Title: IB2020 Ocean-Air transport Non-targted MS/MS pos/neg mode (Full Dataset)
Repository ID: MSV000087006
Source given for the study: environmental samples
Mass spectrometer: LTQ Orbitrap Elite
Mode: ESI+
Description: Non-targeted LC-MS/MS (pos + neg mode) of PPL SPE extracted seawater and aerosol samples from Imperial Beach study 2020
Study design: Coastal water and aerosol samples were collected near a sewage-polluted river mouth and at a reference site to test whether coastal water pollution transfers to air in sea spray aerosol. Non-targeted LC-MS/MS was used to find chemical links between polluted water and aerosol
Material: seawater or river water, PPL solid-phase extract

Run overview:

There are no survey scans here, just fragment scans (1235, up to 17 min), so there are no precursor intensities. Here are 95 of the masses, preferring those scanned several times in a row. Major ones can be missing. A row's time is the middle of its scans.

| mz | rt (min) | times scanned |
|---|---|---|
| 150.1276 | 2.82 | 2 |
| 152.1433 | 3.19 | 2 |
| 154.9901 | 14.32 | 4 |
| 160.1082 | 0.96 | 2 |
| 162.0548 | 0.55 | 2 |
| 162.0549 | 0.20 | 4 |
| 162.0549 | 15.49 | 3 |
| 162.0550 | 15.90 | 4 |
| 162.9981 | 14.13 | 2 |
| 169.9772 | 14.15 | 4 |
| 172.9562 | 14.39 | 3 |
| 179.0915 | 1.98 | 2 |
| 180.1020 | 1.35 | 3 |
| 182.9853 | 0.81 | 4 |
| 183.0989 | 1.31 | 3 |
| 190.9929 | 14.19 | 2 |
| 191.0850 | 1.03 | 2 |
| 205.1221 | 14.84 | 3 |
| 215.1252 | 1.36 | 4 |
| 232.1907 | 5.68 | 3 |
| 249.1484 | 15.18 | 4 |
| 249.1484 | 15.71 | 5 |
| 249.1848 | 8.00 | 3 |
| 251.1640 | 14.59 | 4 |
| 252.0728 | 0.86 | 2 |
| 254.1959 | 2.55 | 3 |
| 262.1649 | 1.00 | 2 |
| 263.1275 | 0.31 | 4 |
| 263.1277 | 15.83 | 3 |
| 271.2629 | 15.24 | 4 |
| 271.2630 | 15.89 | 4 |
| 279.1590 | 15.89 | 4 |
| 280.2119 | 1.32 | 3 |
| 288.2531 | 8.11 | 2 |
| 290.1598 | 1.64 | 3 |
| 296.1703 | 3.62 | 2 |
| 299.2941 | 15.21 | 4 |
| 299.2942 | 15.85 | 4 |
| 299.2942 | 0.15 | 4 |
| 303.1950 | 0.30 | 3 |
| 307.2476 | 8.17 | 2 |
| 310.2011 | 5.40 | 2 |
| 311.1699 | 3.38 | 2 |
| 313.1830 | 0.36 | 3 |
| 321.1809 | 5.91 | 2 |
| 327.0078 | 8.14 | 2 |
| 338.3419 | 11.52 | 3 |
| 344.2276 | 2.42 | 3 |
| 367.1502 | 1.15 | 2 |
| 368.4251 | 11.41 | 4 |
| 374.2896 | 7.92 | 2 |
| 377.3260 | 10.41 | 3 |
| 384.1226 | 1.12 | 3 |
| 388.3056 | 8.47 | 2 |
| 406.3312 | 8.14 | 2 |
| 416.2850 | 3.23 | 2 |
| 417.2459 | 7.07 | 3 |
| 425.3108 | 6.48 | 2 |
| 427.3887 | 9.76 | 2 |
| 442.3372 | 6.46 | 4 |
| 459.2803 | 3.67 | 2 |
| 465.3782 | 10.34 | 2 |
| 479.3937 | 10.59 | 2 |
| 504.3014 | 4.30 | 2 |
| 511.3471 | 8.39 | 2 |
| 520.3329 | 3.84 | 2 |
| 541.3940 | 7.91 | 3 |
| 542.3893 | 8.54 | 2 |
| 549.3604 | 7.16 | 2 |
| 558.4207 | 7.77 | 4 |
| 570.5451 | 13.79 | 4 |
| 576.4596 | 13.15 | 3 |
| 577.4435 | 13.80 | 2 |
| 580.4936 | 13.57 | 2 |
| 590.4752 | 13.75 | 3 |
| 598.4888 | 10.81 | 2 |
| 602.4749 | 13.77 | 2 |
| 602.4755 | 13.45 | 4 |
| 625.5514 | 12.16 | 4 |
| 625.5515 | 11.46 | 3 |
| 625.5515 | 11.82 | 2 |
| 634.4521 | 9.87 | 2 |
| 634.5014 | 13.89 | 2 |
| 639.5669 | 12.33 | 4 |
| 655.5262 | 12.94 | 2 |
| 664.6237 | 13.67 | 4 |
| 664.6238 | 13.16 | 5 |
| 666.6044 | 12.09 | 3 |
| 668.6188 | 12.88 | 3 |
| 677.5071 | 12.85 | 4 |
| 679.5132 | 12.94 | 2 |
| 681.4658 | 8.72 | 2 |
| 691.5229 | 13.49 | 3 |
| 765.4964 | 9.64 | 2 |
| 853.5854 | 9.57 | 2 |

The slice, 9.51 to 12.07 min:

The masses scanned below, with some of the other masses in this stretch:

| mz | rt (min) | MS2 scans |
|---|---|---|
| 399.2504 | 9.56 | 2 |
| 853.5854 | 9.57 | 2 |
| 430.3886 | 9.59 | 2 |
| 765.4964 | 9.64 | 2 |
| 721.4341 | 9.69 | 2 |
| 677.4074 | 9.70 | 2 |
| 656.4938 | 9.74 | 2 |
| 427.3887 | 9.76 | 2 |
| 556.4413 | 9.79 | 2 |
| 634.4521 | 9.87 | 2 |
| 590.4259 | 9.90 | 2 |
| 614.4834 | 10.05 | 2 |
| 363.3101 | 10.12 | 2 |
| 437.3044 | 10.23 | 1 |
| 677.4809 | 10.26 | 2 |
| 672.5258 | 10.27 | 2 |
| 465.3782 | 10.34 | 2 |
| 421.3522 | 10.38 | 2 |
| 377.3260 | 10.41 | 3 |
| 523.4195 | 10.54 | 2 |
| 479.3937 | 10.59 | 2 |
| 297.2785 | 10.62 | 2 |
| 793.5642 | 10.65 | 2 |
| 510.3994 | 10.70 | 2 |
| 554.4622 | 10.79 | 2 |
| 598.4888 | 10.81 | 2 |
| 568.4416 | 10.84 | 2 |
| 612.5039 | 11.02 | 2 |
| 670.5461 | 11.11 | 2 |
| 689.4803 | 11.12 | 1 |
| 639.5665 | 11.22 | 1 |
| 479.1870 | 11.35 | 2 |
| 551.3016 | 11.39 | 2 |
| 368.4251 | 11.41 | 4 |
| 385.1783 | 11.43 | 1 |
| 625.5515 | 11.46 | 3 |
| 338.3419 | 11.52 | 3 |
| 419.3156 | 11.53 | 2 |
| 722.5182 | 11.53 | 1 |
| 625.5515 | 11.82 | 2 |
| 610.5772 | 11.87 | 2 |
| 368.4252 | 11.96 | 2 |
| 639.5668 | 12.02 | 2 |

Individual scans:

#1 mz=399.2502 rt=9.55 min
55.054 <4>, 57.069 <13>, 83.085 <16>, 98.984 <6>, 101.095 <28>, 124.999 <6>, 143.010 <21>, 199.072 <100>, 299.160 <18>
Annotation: Putatively Tri(butoxyethyl)phosphate (C18H39O7P, [M+H]+): CCCCOCCOP(=O)(OCCOCCCC)OCCOCCCC

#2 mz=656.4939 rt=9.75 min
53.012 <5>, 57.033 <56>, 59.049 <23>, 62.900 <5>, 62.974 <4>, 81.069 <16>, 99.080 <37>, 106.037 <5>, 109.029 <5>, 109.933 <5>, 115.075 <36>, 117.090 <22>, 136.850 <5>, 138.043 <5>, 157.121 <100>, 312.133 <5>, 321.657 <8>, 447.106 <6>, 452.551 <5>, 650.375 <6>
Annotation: Assigned ions: 157.121 C9H17O2+, 117.090 C6H13O2+, 115.075 C6H11O2+, 99.080 C6H11O+, 59.049 C3H7O+, 57.033 C3H5O+. Ion C33H70NO11+, likely [M+NH4]+ of C33H66O11; structure open. (p = 0.93). Likely class: Organooxygen compounds.
Ranked candidates for C33H66O11 [M+NH4]+:
- C=CCOCC(C)OCC(C)OCC(C)OCC(C)OCC(C)OCC(C)OCC(C)OCC(C)OCC(C)OCC(C)O (in silico) 10%
- C=CCOC(C)COC(C)COC(C)COC(C)COC(C)COC(C)COC(C)COC(C)COC(C)COC(C)CO (in silico) 8%
- CCC(C)(C)C(=O)OCC(C)OCC(C)OCC(C)OCC(C)OCC(C)OCC(C)OCC(C)OCC(C)OCC(C)O 3%
- C=CCOCCCOCCCOCCCOCCCOCCCOCCCOCCCOCCCOCCCOCC(C)O 3%
- none of these 76%

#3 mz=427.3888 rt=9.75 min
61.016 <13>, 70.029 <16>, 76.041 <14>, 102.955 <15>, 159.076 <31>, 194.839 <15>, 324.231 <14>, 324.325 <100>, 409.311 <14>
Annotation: Tentative composition C25H51N2O3+. A better scan would help confirm this. (p = 0.87).
Ranked candidates for C25H50N2O3 [M+H]+:
- carboxymethyl-dimethyl-[3-(octadecanoylamino)propyl]azanium, CCCCCCCCCCCCCCCCCC(=O)NCCC[N+](C)(C)CC(=O)[O-] 30%
- CC(C)CCCCCCCCCCCCCCC(=O)NCCC[N+](C)(C)CC(=O)[O-] 3%
- none of these 67%

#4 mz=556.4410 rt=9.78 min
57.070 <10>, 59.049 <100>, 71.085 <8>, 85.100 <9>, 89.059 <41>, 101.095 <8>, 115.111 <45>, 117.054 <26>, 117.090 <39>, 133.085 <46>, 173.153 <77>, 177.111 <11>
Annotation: Fragments: 173.153 C10H21O2+, 133.085 C6H13O3+, 59.049 C3H7O+. Ion C28H62NO9+, likely [M+NH4]+ of C28H58O9; structure open. (p = 0.95). Likely class: Organooxygen compounds.
Ranked candidates for C28H58O9 [M+NH4]+:
- CCCCOCC(C)OCC(C)OCC(C)OCC(C)OCC(C)OCC(C)OCC(C)OCC(C)O 49%
- CCCCOC(C)COC(C)COC(C)COC(C)COC(C)COC(C)COC(C)COC(C)CO 8%
- none of these 43%

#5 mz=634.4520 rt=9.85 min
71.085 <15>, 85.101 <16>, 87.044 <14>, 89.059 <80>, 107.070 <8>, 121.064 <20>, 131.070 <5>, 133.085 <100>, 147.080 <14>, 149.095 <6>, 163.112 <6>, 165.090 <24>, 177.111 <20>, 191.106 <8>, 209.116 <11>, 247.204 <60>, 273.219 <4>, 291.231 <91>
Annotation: C33H60O10, seen as [M+NH4]+. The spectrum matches Nonoxynol-9, C(COCCOCCOCCOCCOCCO)OCCOCCOCCOc1ccc(CCCCCCCCC)cc1 (MSI level 2).

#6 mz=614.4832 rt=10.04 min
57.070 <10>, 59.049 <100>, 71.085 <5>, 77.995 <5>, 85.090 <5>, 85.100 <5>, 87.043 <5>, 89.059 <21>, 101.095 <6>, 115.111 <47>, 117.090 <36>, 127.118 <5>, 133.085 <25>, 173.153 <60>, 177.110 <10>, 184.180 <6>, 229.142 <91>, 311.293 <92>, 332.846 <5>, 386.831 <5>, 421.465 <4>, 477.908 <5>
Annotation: Ion C31H68NO10+, likely [M+NH4]+ of C31H64O10; structure open. (p = 0.96) Likely class: Organooxygen compounds.

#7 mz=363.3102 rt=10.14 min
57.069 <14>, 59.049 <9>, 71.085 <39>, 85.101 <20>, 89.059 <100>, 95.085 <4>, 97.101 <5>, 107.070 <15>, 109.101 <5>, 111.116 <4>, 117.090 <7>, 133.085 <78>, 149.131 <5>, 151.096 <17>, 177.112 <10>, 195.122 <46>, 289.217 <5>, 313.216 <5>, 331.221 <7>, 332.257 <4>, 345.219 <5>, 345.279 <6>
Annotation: [M+H]+ of C20H42O5. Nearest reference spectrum 3,6,9,12-Tetraoxatetracosan-1-ol, CCCCCCCCCCCCOCCOCCOCCOCCO; the fit is partial, so an isomer is as likely. Chain isomers are possible.

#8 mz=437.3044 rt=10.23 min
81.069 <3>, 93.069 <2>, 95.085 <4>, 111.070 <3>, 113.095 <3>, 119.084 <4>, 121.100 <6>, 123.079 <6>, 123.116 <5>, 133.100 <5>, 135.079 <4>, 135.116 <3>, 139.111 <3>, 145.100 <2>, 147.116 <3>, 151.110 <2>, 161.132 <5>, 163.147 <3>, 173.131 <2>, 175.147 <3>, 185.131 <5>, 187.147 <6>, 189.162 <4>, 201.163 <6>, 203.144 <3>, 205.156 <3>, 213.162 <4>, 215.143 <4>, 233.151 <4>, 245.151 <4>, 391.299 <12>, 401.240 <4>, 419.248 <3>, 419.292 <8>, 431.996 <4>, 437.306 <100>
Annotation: Precursor loses H2O to 419.292. By mass alone: 161.132 C12H17+, 133.100 C10H13+, 123.116 C9H15+, 121.100 C9H13+, 95.085 C7H11+. No formula scored well. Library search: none.

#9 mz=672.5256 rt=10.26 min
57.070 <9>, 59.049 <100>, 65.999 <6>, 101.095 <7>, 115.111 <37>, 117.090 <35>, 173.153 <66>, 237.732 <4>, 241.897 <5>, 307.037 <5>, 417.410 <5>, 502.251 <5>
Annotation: Ion C34H74NO11+, likely [M+NH4]+ of C34H70O11; structure open. (p = 0.96).
Ranked candidates for C34H70O11 [M+NH4]+:
- CCCCOC(C)COC(C)COC(C)COC(C)COC(C)COC(C)COC(C)COC(C)COC(C)COC(C)CO 20%
- CCCCOCC(C)OCC(C)OCC(C)OCC(C)OCC(C)OCC(C)OCC(C)OCC(C)OCC(C)OCC(C)O (in silico) 18%
- none of these 62%

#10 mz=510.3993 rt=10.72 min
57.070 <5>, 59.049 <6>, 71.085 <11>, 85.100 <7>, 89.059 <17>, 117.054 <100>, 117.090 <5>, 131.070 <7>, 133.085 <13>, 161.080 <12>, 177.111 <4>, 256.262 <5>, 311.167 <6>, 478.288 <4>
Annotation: Fragment formulas: 133.085 C6H13O3+, 117.054 C5H9O3+, 89.059 C4H9O2+. Ion C26H56NO8+, likely [M+NH4]+ of C26H52O8; structure open. (p = 0.97). Likely class: Carboxylic acids and derivatives.
Ranked candidates for C26H52O8 [M+NH4]+:
- CCCCCCCCCCCCCOCCOCCOCCOCCOCCOCC(=O)OC 44%
- CCCCCCCCCCCCCOCCOCCOCCOCCOCCOCCC(=O)O 5%
- none of these 51%

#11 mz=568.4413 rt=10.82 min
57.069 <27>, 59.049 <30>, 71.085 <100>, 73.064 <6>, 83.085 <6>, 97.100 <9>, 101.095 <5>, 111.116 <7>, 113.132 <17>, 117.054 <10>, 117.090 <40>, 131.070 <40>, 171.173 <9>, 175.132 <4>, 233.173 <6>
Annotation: Peaks explained: 131.070 C6H11O3+, 117.090 C6H13O2+, 113.132 C8H17+, 71.085 C5H11+, 59.049 C3H7O+, 57.069 C4H9+. Ion C29H62NO9+, likely [M+NH4]+ of C29H58O9; structure open. (p = 0.98) Likely class: Organooxygen compounds.

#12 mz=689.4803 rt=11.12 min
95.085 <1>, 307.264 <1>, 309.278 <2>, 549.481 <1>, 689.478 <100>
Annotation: Tentative composition C35H70NaO11+. This ion alone may not settle the call.

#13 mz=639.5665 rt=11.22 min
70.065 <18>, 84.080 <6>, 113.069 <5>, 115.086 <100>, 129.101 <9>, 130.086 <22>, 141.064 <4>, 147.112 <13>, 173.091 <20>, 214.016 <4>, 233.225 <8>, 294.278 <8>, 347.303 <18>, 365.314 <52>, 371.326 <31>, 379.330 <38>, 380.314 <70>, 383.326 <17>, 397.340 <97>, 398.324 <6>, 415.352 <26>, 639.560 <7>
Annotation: [M+H]+ of C38H74N2O5; a weak lead is 5-amino-2-(7-icosanoyloxytridecanoylamino)pentanoic acid, CCCCCCCCCCCCCCCCCCCC(=O)OC(CCCCCC)CCCCCC(=O)NC(CCCN)C(=O)O or something close to it. (p = 0.52) Likely class: Carboxylic acids and derivatives.

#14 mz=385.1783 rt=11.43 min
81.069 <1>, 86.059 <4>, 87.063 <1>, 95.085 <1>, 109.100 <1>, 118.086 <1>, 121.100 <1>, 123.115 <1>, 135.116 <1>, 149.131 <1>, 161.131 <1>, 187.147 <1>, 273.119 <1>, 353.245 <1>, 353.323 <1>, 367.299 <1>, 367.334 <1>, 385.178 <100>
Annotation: By mass alone: 135.116 C10H15+, 118.086 C5H12NO2+, 95.085 C7H11+, 86.059 C4H8NO+, 81.069 C6H9+. No formula scored well. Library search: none.

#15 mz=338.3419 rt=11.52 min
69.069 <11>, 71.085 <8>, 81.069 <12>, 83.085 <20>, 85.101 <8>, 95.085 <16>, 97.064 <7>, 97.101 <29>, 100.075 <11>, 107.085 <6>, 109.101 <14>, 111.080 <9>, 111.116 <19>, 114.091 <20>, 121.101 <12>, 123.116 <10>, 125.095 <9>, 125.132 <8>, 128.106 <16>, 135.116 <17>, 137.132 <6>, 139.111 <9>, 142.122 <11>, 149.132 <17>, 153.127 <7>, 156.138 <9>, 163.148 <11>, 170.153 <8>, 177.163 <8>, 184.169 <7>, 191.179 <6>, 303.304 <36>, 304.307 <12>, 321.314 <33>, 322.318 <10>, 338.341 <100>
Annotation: Neutral losses: H3N (ammonia) to 321.314. Lipid FA 22:1 amide (C22H43NO, [M+H]+), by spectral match.

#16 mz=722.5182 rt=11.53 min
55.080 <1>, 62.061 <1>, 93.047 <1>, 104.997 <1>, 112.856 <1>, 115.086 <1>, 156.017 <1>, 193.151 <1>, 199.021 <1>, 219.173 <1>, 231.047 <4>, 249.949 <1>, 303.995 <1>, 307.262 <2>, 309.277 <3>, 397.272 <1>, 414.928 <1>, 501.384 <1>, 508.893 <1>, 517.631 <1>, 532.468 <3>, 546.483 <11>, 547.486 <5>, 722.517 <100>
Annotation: Precursor loses C6H8O6 to 546.483. By mass alone: 115.086 C5H11N2O+. No formula scored well. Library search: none.

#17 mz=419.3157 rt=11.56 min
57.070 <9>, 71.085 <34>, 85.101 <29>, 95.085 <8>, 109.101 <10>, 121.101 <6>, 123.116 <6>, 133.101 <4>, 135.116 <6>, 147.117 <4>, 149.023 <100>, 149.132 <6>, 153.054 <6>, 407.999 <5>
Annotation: Diisononyl phthalate, CC(C)CCCCCCOC(=O)c1ccccc1C(=O)OCCCCCCC(C)C or a close isomer (C26H42O4, [M+H]+). (p = 0.93). Likely class: Benzene and substituted derivatives.
Ranked candidates for C26H42O4 [M+H]+:
- Diisononyl phthalate, CC(C)CCCCCCOC(=O)c1ccccc1C(=O)OCCCCCCC(C)C 44%
- Dinonyl phthalate, CCCCCCCCCOC(=O)c1ccccc1C(=O)OCCCCCCCCC 8%
- 2-(16-methylheptadecoxycarbonyl)benzoic acid, CC(C)CCCCCCCCCCCCCCCOC(=O)c1ccccc1C(=O)O 6%
- Octyl decyl phthalate, CCCCCCCCCCOC(=O)c1ccccc1C(=O)OCCCCCCCC 5%
- 2-(15-methylheptadecoxycarbonyl)benzoic acid, CCC(C)CCCCCCCCCCCCCCOC(=O)c1ccccc1C(=O)O 4%
- none of these 33%

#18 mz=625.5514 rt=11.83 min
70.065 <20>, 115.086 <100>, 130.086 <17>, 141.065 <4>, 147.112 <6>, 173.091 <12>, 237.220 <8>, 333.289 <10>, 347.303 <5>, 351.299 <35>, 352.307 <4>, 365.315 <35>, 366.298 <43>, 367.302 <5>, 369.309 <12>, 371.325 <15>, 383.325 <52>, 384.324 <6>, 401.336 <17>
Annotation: Peaks explained: 383.325 C22H43N2O3+, 366.298 C22H40NO3+, 115.086 C5H11N2O+. Ion C37H73N2O5+, likely [M+H]+ of C37H72N2O5; structure open. (p = 0.97). Likely class: Carboxylic acids and derivatives.
Ranked candidates for C37H72N2O5 [M+H]+:
- Ornithine-containing lipid, CC(C)CCCCCCCCCCCC(=O)OC(CCCCCCCCCCCC(C)C)CC(=O)NC(CCCN)C(=O)O 14%
- CCCCCCCCCCCCCCCC(=O)OC(CCCCCCCC)CCCCCCC(=O)NC(CCCN)C(=O)O 4%
- none of these 82%

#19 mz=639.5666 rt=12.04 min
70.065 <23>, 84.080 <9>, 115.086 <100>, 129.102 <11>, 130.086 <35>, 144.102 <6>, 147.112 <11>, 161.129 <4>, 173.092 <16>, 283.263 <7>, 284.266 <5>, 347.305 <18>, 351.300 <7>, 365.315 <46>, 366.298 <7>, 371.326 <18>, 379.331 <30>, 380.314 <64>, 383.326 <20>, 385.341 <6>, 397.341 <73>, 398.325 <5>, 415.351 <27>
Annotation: [M+H]+ of C38H74N2O5; a weak lead is 5-amino-2-(7-icosanoyloxytridecanoylamino)pentanoic acid, CCCCCCCCCCCCCCCCCCCC(=O)OC(CCCCCC)CCCCCC(=O)NC(CCCN)C(=O)O or something close to it. (p = 0.52) Likely class: Carboxylic acids and derivatives.

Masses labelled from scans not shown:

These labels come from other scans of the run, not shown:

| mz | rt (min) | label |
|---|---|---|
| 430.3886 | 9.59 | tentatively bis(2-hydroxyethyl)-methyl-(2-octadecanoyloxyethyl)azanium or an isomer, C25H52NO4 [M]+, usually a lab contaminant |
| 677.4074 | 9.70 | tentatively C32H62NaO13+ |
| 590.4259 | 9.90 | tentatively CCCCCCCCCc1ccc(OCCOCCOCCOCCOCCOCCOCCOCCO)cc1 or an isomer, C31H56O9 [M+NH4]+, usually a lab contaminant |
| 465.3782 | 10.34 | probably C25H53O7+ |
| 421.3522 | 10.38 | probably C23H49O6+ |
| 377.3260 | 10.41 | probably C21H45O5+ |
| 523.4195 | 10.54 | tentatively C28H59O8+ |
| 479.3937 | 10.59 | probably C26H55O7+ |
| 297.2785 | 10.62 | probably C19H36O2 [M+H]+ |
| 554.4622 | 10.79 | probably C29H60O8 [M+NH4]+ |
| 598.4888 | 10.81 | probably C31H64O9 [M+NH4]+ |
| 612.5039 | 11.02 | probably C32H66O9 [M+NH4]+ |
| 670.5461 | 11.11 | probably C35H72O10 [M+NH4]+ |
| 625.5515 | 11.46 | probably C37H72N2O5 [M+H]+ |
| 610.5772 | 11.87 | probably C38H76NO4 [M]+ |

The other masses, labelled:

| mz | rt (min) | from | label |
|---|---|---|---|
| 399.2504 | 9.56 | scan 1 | putatively Tri(butoxyethyl)phosphate, C18H39O7P [M+H]+, usually a lab contaminant |
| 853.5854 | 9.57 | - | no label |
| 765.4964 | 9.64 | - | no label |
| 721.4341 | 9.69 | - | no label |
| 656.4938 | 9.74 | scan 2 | probably C33H66O11 [M+NH4]+ |
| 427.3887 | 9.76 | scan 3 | tentatively C25H51N2O3+ |
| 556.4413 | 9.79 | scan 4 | probably C28H58O9 [M+NH4]+ |
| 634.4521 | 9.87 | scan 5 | putatively Nonoxynol-9, C33H60O10 [M+NH4]+, usually a lab contaminant |
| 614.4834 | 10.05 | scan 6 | probably C31H64O10 [M+NH4]+ |
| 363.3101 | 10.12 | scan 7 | tentatively 3,6,9,12-Tetraoxatetracosan-1-ol or an isomer, C20H42O5 [M+H]+, usually a lab contaminant |
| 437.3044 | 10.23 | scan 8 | no label |
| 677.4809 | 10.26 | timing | probably [M+Na]+ of the molecule that gives 672.5258 (C34H70O11) |
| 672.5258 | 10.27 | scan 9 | probably C34H70O11 [M+NH4]+ |
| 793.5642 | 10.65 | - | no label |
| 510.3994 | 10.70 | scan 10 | probably C26H52O8 [M+NH4]+ |
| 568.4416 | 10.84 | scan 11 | probably C29H58O9 [M+NH4]+ |
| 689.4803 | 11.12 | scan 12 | tentatively C35H70NaO11+ |
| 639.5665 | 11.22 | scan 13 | tentatively 5-amino-2-(7-icosanoyloxytridecanoylamino)pentanoic acid or an isomer, C38H74N2O5 [M+H]+ |
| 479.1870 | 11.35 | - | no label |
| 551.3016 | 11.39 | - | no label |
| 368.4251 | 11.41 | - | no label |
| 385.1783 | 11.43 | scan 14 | no label |
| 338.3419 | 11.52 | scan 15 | putatively FA 22:1 amide, C22H43NO [M+H]+, usually a lab contaminant |
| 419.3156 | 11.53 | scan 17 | Diisononyl phthalate or an isomer, C26H42O4 [M+H]+, usually a lab contaminant |
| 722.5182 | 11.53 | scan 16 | no label |
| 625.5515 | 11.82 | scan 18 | probably C37H72N2O5 [M+H]+ |
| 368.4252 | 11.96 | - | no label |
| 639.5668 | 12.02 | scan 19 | tentatively 5-amino-2-(7-icosanoyloxytridecanoylamino)pentanoic acid or an isomer, C38H74N2O5 [M+H]+ |

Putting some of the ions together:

- At 10.27 min, 2 masses probably come from one molecule, C34H70O11: 672.5258 [M+NH4]+ and 677.4809 [M+Na]+.